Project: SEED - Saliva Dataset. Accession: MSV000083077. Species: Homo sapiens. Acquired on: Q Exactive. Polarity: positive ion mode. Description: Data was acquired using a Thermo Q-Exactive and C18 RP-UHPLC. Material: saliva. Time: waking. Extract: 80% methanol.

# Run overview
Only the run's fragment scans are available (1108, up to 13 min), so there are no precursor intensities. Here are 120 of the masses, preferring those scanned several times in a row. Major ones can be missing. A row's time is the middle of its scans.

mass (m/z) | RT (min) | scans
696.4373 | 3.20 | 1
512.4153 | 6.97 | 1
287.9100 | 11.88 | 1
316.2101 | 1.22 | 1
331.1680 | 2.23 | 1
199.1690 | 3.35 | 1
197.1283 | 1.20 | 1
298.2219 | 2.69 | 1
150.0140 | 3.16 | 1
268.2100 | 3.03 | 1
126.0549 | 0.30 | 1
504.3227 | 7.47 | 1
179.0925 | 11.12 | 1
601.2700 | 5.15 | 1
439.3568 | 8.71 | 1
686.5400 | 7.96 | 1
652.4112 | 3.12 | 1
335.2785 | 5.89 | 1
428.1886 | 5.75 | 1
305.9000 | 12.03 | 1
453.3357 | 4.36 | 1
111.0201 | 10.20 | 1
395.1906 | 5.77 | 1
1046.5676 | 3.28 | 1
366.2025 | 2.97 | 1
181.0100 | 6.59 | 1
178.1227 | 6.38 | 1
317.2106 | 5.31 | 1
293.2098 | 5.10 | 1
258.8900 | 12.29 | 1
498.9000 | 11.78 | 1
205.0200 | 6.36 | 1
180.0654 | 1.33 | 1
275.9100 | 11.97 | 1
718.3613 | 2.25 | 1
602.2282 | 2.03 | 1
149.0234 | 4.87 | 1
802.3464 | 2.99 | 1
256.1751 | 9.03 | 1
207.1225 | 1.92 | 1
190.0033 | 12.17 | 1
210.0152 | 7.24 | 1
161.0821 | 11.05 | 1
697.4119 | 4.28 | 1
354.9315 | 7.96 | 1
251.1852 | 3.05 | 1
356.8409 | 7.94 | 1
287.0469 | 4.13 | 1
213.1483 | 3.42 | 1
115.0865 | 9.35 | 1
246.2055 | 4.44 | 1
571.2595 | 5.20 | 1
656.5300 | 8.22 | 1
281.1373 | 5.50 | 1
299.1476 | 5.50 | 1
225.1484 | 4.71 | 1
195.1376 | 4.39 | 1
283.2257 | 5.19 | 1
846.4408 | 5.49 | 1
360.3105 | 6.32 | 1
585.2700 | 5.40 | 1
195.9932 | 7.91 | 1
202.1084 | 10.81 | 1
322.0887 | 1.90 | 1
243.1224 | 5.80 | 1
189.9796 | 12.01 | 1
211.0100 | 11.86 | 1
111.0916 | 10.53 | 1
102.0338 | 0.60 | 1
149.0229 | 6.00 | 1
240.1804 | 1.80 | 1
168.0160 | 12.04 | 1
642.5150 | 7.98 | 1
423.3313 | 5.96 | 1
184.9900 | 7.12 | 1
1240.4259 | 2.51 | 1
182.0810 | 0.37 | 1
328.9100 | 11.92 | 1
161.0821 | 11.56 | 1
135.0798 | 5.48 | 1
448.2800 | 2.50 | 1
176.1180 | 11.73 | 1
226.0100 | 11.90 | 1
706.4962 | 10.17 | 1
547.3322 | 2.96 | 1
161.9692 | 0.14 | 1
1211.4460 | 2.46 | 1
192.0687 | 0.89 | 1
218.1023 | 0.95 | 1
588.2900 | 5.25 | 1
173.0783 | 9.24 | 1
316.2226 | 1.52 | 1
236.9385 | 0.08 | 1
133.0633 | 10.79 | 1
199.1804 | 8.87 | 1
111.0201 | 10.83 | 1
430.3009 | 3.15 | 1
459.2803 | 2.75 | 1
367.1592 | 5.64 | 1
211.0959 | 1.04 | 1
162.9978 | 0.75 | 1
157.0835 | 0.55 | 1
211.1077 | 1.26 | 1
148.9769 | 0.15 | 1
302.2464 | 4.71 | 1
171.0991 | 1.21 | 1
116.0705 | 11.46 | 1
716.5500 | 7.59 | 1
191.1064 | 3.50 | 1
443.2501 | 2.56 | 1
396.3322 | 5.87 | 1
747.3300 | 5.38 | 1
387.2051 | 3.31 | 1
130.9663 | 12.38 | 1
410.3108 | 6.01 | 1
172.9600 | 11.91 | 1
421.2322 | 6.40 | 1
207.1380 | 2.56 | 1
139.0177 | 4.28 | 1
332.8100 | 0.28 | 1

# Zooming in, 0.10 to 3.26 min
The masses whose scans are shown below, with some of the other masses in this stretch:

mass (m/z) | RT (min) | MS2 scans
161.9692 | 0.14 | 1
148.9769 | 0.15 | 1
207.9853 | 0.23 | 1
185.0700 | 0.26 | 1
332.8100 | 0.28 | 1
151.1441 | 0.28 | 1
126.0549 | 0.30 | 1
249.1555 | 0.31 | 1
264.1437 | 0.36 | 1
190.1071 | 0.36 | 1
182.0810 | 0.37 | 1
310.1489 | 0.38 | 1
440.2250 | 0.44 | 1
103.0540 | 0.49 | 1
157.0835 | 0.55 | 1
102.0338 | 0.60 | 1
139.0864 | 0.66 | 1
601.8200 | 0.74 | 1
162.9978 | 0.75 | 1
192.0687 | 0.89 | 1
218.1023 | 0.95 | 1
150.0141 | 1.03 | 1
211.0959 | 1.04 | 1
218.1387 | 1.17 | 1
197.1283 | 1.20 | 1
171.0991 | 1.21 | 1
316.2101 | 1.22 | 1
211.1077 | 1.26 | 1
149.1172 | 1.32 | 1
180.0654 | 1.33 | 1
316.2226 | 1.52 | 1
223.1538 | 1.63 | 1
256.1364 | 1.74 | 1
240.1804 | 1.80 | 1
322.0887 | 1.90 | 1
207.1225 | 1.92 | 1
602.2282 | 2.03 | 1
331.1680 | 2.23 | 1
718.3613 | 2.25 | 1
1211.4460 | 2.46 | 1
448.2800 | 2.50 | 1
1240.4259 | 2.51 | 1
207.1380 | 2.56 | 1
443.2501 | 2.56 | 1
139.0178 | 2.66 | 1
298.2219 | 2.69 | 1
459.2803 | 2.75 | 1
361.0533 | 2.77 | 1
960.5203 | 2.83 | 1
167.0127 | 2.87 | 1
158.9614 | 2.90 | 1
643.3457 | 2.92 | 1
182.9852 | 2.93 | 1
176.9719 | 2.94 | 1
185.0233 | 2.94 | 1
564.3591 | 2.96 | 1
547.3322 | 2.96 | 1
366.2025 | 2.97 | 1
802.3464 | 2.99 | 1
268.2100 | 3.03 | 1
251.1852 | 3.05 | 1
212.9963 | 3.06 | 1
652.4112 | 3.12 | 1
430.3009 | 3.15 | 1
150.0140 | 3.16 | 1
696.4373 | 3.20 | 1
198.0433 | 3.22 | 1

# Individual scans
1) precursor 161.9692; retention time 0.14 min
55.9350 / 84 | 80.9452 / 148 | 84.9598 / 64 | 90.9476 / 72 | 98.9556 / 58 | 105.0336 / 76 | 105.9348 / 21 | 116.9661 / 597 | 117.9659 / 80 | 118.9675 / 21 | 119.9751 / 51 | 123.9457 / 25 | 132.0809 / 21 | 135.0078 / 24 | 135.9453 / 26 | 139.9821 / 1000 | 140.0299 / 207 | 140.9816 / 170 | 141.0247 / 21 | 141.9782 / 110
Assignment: Reads as inorganic or metal-containing ion. (p = 0.80)

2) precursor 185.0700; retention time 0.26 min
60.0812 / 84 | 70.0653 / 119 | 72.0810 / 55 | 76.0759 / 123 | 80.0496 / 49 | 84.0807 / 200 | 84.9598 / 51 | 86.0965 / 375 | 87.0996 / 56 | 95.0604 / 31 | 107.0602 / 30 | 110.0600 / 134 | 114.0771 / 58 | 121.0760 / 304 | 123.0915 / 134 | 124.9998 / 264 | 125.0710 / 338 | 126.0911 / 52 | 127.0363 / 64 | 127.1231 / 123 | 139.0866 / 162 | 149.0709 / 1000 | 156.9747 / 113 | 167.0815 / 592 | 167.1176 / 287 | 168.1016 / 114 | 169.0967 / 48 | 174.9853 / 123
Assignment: Fragments with one fitting formula: 123.0915 C7H11N2+, 121.0760 C7H9N2+, 110.0600 C6H8NO+, 76.0759 C3H10NO+, 72.0810 C4H10N+, 70.0653 C4H8N+, 60.0812 C3H10N+. Formula: undetermined. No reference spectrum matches.

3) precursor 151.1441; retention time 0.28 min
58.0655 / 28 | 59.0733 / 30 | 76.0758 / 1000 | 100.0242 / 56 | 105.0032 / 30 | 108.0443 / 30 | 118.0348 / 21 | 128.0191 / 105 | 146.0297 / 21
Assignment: Ion formula probably C6H19N2O2+. Another ion of the same compound would help confirm this. (p = 0.61).
Assigned peaks:
- 76.0758 C3H10NO+

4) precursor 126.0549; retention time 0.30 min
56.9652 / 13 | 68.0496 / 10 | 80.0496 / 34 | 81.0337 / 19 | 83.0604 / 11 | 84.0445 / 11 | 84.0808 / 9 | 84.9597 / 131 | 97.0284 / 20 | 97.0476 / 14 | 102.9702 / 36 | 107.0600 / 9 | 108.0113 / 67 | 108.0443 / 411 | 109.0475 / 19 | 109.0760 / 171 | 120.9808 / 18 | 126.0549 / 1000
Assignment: Likely formula C6H7NO2 ([M+H]+, ion C6H8NO2+). (p = 0.96).
Chance of each structure for C6H7NO2 [M+H]+:
- 4-Aminocatechol, Nc1ccc(O)c(O)c1, p=0.08
- 4-iminocyclohexa-1,5-diene-1,3-diol, N=C1C=CC(O)=CC1O, p=0.04
- something else, p=0.88
Assigned peaks:
- 126.0549 precursor
- 108.0443 C6H6NO+
- 97.0284 C5H5O2+
- 81.0337 C5H5O+
- 80.0496 C5H6N+

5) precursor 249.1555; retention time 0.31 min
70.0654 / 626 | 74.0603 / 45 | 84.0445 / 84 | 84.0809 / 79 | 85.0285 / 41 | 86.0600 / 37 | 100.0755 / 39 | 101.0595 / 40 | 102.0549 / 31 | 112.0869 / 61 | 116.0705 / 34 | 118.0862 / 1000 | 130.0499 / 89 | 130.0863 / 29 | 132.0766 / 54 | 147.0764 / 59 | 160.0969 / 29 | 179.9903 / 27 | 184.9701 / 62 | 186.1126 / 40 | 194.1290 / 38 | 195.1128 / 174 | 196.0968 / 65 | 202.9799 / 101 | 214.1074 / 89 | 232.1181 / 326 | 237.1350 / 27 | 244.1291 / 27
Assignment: Fragments with one fitting formula: 147.0764 C5H11N2O3+, 130.0499 C5H8NO3+, 118.0862 C5H12NO2+, 112.0869 C5H10N3+, 84.0809 C5H10N+, 84.0445 C4H6NO+, 70.0654 C4H8N+. Formula: undetermined. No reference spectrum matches.

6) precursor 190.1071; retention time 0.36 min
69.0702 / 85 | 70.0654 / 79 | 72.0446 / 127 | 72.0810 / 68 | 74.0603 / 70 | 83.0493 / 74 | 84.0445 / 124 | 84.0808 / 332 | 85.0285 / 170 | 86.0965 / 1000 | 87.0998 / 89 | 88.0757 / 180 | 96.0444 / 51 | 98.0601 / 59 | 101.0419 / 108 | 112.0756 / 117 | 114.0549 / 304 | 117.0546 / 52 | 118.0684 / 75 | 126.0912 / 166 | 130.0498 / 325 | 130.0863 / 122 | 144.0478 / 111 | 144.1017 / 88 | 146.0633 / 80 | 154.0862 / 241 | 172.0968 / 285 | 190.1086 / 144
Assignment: Ion formula C8H16NO4+; adduct and structure open. (p = 1.00).
Assigned peaks:
- 190.1086 precursor
- 172.0968 C8H14NO3+
- 154.0862 C8H12NO2+
- 144.1017 C7H14NO2+
- 130.0863 C6H12NO2+
- 130.0498 C5H8NO3+
- 126.0912 C7H12NO+
- 117.0546 C5H9O3+
- 114.0549 C5H8NO2+
- 112.0756 C6H10NO+
- 98.0601 C5H8NO+
- 96.0444 C5H6NO+
- 88.0757 C4H10NO+
- 86.0965 C5H12N+
- 85.0285 C4H5O2+
- 84.0808 C5H10N+
- 84.0445 C4H6NO+
- 83.0493 C5H7O+
- 74.0603 C3H8NO+
- 72.0810 C4H10N+
- 72.0446 C3H6NO+
- 70.0654 C4H8N+
- 69.0702 C5H9+

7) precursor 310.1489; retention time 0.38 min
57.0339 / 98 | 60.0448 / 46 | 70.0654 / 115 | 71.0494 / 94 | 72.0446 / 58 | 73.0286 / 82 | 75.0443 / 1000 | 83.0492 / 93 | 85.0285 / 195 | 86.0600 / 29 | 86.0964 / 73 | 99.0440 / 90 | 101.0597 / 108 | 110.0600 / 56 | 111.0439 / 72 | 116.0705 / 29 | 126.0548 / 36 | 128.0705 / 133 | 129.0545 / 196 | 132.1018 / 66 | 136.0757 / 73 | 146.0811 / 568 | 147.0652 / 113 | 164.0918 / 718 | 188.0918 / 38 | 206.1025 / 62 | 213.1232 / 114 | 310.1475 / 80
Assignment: Ion formula probably C12H24NO8+. (p = 0.77).
Assigned peaks:
- 310.1475 precursor
- 206.1025 C8H16NO5+
- 164.0918 C6H14NO4+
- 147.0652 C6H11O4+
- 146.0811 C6H12NO3+
- 136.0757 C8H10NO+
- 132.1018 C6H14NO2+
- 129.0545 C6H9O3+
- 128.0705 C6H10NO2+
- 111.0439 C6H7O2+
- 110.0600 C6H8NO+
- 101.0597 C5H9O2+
- 99.0440 C5H7O2+
- 86.0964 C5H12N+
- 85.0285 C4H5O2+
- 83.0492 C5H7O+
- 75.0443 C3H7O2+
- 73.0286 C3H5O2+
- 72.0446 C3H6NO+
- 71.0494 C4H7O+
- 70.0654 C4H8N+
- 60.0448 C2H6NO+
- 57.0339 C3H5O+

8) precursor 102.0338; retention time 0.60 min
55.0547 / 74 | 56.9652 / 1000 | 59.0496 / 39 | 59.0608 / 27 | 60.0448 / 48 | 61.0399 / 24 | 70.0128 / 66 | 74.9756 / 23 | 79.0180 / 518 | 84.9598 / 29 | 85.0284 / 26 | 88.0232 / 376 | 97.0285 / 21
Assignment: Formula: undetermined. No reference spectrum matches.

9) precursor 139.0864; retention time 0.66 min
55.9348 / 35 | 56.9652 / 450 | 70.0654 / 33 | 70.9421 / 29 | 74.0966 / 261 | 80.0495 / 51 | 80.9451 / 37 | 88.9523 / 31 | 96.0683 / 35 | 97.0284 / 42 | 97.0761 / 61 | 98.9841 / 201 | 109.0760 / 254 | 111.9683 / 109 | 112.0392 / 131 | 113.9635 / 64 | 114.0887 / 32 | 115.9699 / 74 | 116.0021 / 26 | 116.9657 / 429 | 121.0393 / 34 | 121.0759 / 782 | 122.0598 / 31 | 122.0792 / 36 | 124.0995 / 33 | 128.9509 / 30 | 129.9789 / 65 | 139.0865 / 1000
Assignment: Likely formula C7H10N2O ([M+H]+, ion C7H11N2O+).

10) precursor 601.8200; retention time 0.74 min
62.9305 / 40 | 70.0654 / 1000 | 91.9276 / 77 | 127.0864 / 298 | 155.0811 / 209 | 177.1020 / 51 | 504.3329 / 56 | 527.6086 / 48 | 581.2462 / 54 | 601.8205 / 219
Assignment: Fragments with one fitting formula: 127.0864 C6H11N2O+, 70.0654 C4H8N+. Formula: undetermined. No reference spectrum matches.

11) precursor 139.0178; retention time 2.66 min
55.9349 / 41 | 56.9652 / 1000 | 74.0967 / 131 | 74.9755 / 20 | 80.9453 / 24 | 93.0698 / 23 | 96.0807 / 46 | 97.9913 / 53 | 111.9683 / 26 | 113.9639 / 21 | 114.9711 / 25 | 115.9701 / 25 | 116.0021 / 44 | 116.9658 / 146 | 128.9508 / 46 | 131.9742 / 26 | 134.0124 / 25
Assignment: Reads as inorganic or metal-containing ion. (p = 0.80)

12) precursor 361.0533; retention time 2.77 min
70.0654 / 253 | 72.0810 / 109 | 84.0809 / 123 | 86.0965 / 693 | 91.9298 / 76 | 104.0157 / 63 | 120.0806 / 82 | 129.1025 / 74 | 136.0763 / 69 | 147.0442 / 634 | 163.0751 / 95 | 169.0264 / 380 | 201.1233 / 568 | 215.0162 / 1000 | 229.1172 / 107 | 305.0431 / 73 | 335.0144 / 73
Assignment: Fragments with one fitting formula: 136.0763 C8H10NO+, 129.1025 C6H13N2O+, 120.0806 C8H10N+, 86.0965 C5H12N+, 84.0809 C5H10N+, 72.0810 C4H10N+, 70.0654 C4H8N+. Tentative formulas, best first: C13H17N2O6S2+ 0.09. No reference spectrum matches.

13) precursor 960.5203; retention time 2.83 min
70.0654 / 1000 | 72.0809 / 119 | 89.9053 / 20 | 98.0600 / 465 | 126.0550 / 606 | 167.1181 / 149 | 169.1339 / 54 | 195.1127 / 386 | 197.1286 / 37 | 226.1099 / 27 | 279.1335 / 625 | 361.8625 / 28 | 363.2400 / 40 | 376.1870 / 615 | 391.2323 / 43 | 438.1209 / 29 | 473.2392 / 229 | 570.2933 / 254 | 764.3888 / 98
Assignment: Ion formula probably C49H70N9O11+. (p = 0.58).
Assigned peaks:
- 279.1335 C14H19N2O4+
- 195.1127 C10H15N2O2+
- 169.1339 C9H17N2O+
- 167.1181 C9H15N2O+
- 126.0550 C6H8NO2+
- 98.0600 C5H8NO+
- 72.0809 C4H10N+
- 70.0654 C4H8N+

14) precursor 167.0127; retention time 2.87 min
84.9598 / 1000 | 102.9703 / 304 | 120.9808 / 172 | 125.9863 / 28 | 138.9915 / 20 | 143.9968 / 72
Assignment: Reads as inorganic or metal-containing ion. (p = 0.80)

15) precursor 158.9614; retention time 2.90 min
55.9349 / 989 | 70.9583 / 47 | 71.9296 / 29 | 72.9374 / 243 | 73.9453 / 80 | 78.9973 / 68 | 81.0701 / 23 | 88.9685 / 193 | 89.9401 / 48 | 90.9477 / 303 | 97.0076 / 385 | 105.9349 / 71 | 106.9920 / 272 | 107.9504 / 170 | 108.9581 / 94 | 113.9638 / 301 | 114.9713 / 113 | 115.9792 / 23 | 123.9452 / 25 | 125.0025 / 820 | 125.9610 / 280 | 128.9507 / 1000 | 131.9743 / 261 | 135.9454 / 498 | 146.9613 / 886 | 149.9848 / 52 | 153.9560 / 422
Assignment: Reads as salt cluster ion. (p = 0.80)

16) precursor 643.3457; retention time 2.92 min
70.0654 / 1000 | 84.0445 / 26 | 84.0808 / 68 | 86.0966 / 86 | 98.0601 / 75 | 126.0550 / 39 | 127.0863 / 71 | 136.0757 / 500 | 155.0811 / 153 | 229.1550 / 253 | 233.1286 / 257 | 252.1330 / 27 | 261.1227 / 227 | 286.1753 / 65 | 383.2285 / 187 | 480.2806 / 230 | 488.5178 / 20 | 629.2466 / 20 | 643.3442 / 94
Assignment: Ion formula probably C32H47N6O8+. This scan alone may not settle the call. (p = 0.71).
Chance of each structure for C32H46N6O8 [M+H]+:
- CCC(C)C(NC(=O)C1CCCN1C(=O)CNC(=O)C1CCCN1C(=O)C1CCCN1C(=O)C(N)Cc1ccc(O)cc1)C(=O)O (in silico), p=0.06
- CC(C)CC(NC(=O)C1CCCN1C(=O)CNC(=O)C1CCCN1C(=O)C1CCCN1C(=O)C(N)Cc1ccc(O)cc1)C(=O)O (in silico), p=0.05
- something else, p=0.89
Assigned peaks:
- 643.3442 precursor
- 480.2806 C23H38N5O6+
- 383.2285 C18H31N4O5+
- 286.1753 C13H24N3O4+
- 261.1227 C14H17N2O3+
- 233.1286 C13H17N2O2+
- 229.1550 C11H21N2O3+
- 155.0811 C7H11N2O2+
- 136.0757 C8H10NO+
- 127.0863 C6H11N2O+
- 98.0601 C5H8NO+
- 86.0966 C5H12N+
- 84.0808 C5H10N+
- 70.0654 C4H8N+

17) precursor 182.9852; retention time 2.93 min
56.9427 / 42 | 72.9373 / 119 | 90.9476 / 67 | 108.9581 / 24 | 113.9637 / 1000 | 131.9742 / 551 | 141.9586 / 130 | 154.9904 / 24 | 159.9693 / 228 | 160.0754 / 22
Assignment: Reads as inorganic or metal-containing ion. (p = 0.80)

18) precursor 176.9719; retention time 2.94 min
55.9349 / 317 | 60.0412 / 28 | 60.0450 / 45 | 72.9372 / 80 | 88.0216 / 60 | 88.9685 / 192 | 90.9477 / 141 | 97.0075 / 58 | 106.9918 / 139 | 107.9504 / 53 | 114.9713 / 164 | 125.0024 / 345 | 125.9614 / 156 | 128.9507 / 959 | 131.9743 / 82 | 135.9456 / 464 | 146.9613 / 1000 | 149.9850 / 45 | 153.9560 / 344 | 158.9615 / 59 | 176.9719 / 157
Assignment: Reads as inorganic or metal-containing ion. (p = 0.80)

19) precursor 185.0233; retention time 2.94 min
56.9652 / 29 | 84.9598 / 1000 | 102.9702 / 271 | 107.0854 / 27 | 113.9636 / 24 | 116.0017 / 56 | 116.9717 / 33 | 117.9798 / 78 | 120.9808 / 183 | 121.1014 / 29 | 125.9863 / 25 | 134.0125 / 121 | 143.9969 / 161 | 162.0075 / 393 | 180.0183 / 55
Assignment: Likely calcium adduct ion: CaC5H9N2O3+. (p = 0.93)

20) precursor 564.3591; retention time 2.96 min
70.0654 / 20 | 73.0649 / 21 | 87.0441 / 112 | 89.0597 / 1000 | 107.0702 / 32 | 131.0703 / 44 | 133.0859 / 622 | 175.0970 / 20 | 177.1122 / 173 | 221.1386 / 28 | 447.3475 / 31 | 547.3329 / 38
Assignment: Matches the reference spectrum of dodecaethylene glycol. Formula C24H50O13, ion [M+NH4]+, structure C(COCCOCCO)OCCOCCOCCOCCOCCOCCOCCOCCOCCO. No standard was run, so an isomer is possible. Compound class: Organooxygen compounds.
Assigned peaks:
- 547.3329 C24H51O13+
- 221.1386 C10H21O5+ (*CCOCCOCCOCCOCCO)
- 177.1122 C8H17O4+ (*CCOCCOCCOCCO)
- 175.0970 C8H15O4+
- 133.0859 C6H13O3+ (*CCOCCOCCO)
- 131.0703 C6H11O3+
- 89.0597 C4H9O2+ (*CCOCCO)
- 87.0441 C4H7O2+
- 73.0649 C4H9O+

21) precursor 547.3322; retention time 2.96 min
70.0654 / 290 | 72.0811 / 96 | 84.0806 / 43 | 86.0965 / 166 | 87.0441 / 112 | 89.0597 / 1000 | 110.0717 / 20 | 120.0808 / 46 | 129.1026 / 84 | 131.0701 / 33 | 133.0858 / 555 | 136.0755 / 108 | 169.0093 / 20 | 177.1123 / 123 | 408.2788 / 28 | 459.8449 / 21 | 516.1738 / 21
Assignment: Comes out with scan 20, and together they fit one molecule, C24H50O13, as [M+NH4]+ there and [M+H]+ here. Without that clue: Fragments with one fitting formula: 136.0755 C8H10NO+, 133.0858 C6H13O3+, 129.1026 C6H13N2O+, 89.0597 C4H9O2+, 87.0441 C4H7O2+, 86.0965 C5H12N+, 72.0811 C4H10N+, 70.0654 C4H8N+. Formula: undetermined. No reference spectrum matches.

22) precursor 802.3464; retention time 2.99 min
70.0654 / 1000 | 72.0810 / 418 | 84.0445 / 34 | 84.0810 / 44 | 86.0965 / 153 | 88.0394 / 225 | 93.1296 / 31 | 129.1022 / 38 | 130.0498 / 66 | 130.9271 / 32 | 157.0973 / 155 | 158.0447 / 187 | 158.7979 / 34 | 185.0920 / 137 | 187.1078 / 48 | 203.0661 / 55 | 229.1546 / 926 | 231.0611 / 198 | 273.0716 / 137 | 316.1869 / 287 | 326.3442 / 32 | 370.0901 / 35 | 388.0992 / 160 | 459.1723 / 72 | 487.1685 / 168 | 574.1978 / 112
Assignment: Fragments with one fitting formula: 157.0973 C7H13N2O2+, 130.0498 C5H8NO3+, 88.0394 C3H6NO2+, 86.0965 C5H12N+, 72.0810 C4H10N+, 70.0654 C4H8N+. Formula: undetermined. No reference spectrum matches.

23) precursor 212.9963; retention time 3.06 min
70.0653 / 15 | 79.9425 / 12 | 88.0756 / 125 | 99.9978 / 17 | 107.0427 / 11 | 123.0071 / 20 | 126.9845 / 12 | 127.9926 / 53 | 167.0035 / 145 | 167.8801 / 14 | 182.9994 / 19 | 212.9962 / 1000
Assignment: Formula: undetermined. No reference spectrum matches.

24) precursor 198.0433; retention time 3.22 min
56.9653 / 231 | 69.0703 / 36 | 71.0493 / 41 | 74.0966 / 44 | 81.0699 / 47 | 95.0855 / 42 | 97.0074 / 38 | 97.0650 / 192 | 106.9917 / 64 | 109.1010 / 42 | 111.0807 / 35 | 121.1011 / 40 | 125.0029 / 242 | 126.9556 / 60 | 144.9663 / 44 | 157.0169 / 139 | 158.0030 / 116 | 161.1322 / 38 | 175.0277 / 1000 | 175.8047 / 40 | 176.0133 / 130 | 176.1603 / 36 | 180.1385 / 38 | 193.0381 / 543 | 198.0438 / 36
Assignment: Likely calcium adduct ion: CaC7H12NO3+. (p = 0.67)

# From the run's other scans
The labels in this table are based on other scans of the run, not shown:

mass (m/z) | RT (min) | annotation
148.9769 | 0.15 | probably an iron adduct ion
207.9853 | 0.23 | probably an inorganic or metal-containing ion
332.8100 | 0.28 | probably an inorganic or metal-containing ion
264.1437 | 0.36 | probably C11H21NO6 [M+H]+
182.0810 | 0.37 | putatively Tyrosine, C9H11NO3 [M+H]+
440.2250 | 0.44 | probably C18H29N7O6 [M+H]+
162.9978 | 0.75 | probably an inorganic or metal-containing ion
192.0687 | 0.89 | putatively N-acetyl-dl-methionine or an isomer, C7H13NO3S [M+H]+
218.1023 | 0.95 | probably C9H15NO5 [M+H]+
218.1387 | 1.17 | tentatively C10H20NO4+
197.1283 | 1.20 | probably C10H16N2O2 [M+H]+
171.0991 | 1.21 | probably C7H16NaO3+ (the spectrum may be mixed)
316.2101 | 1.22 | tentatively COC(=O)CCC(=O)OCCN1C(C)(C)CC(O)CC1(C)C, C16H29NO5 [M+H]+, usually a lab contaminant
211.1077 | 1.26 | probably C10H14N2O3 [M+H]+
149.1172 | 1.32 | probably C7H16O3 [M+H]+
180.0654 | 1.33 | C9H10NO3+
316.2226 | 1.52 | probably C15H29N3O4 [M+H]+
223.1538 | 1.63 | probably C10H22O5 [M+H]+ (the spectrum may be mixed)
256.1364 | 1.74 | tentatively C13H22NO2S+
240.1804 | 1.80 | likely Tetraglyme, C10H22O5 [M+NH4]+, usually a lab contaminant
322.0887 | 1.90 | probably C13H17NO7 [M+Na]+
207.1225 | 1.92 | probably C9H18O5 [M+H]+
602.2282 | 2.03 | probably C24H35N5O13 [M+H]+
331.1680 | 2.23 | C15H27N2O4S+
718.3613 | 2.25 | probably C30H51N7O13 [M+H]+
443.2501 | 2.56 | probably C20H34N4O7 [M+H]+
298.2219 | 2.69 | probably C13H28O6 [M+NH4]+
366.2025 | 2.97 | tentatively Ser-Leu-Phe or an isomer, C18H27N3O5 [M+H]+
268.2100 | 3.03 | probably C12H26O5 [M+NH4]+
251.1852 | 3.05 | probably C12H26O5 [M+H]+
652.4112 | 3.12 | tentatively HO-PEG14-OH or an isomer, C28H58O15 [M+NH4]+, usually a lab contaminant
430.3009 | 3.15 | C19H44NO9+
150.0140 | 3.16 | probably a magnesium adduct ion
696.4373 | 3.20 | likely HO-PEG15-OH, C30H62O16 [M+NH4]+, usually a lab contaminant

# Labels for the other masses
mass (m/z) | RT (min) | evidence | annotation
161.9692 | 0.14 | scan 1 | probably an inorganic or metal-containing ion
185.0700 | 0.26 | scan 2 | unassigned
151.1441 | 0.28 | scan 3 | tentatively C6H19N2O2+
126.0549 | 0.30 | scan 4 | probably C6H7NO2 [M+H]+
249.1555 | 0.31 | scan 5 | unassigned
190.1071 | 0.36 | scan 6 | C8H16NO4+
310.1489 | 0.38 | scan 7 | tentatively C12H24NO8+
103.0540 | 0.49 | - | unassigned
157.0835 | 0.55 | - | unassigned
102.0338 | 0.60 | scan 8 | unassigned
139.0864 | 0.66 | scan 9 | probably C7H10N2O [M+H]+
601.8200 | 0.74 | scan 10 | unassigned
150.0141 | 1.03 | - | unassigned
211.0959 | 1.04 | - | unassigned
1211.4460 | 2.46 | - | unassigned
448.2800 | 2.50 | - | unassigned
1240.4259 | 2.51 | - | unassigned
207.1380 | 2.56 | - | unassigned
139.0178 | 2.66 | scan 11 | probably an inorganic or metal-containing ion
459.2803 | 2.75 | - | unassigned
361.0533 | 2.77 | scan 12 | unassigned
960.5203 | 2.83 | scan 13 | tentatively C49H70N9O11+
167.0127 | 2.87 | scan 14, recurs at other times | probably an inorganic or metal-containing ion (perhaps background, or a peak's tail)
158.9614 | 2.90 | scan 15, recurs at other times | probably a salt cluster ion (perhaps background, or a peak's tail)
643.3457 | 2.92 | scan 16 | tentatively C32H47N6O8+
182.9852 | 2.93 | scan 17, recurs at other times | probably an inorganic or metal-containing ion (perhaps background, or a peak's tail)
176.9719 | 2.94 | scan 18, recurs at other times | probably an inorganic or metal-containing ion (perhaps background, or a peak's tail)
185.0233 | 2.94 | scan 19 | probably a calcium adduct ion
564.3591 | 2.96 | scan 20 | putatively dodecaethylene glycol, C24H50O13 [M+NH4]+, usually a lab contaminant
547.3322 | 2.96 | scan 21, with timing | probably [M+H]+ of the molecule that gives 564.3591 (putatively dodecaethylene glycol), usually a lab contaminant
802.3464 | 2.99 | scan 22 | unassigned
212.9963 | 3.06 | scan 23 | unassigned
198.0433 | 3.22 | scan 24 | probably a calcium adduct ion

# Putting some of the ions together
- At 2.96 min, 2 masses probably come from one molecule, putatively dodecaethylene glycol (C24H50O13), usually a lab contaminant: 564.3591 [M+NH4]+ and 547.3322 [M+H]+.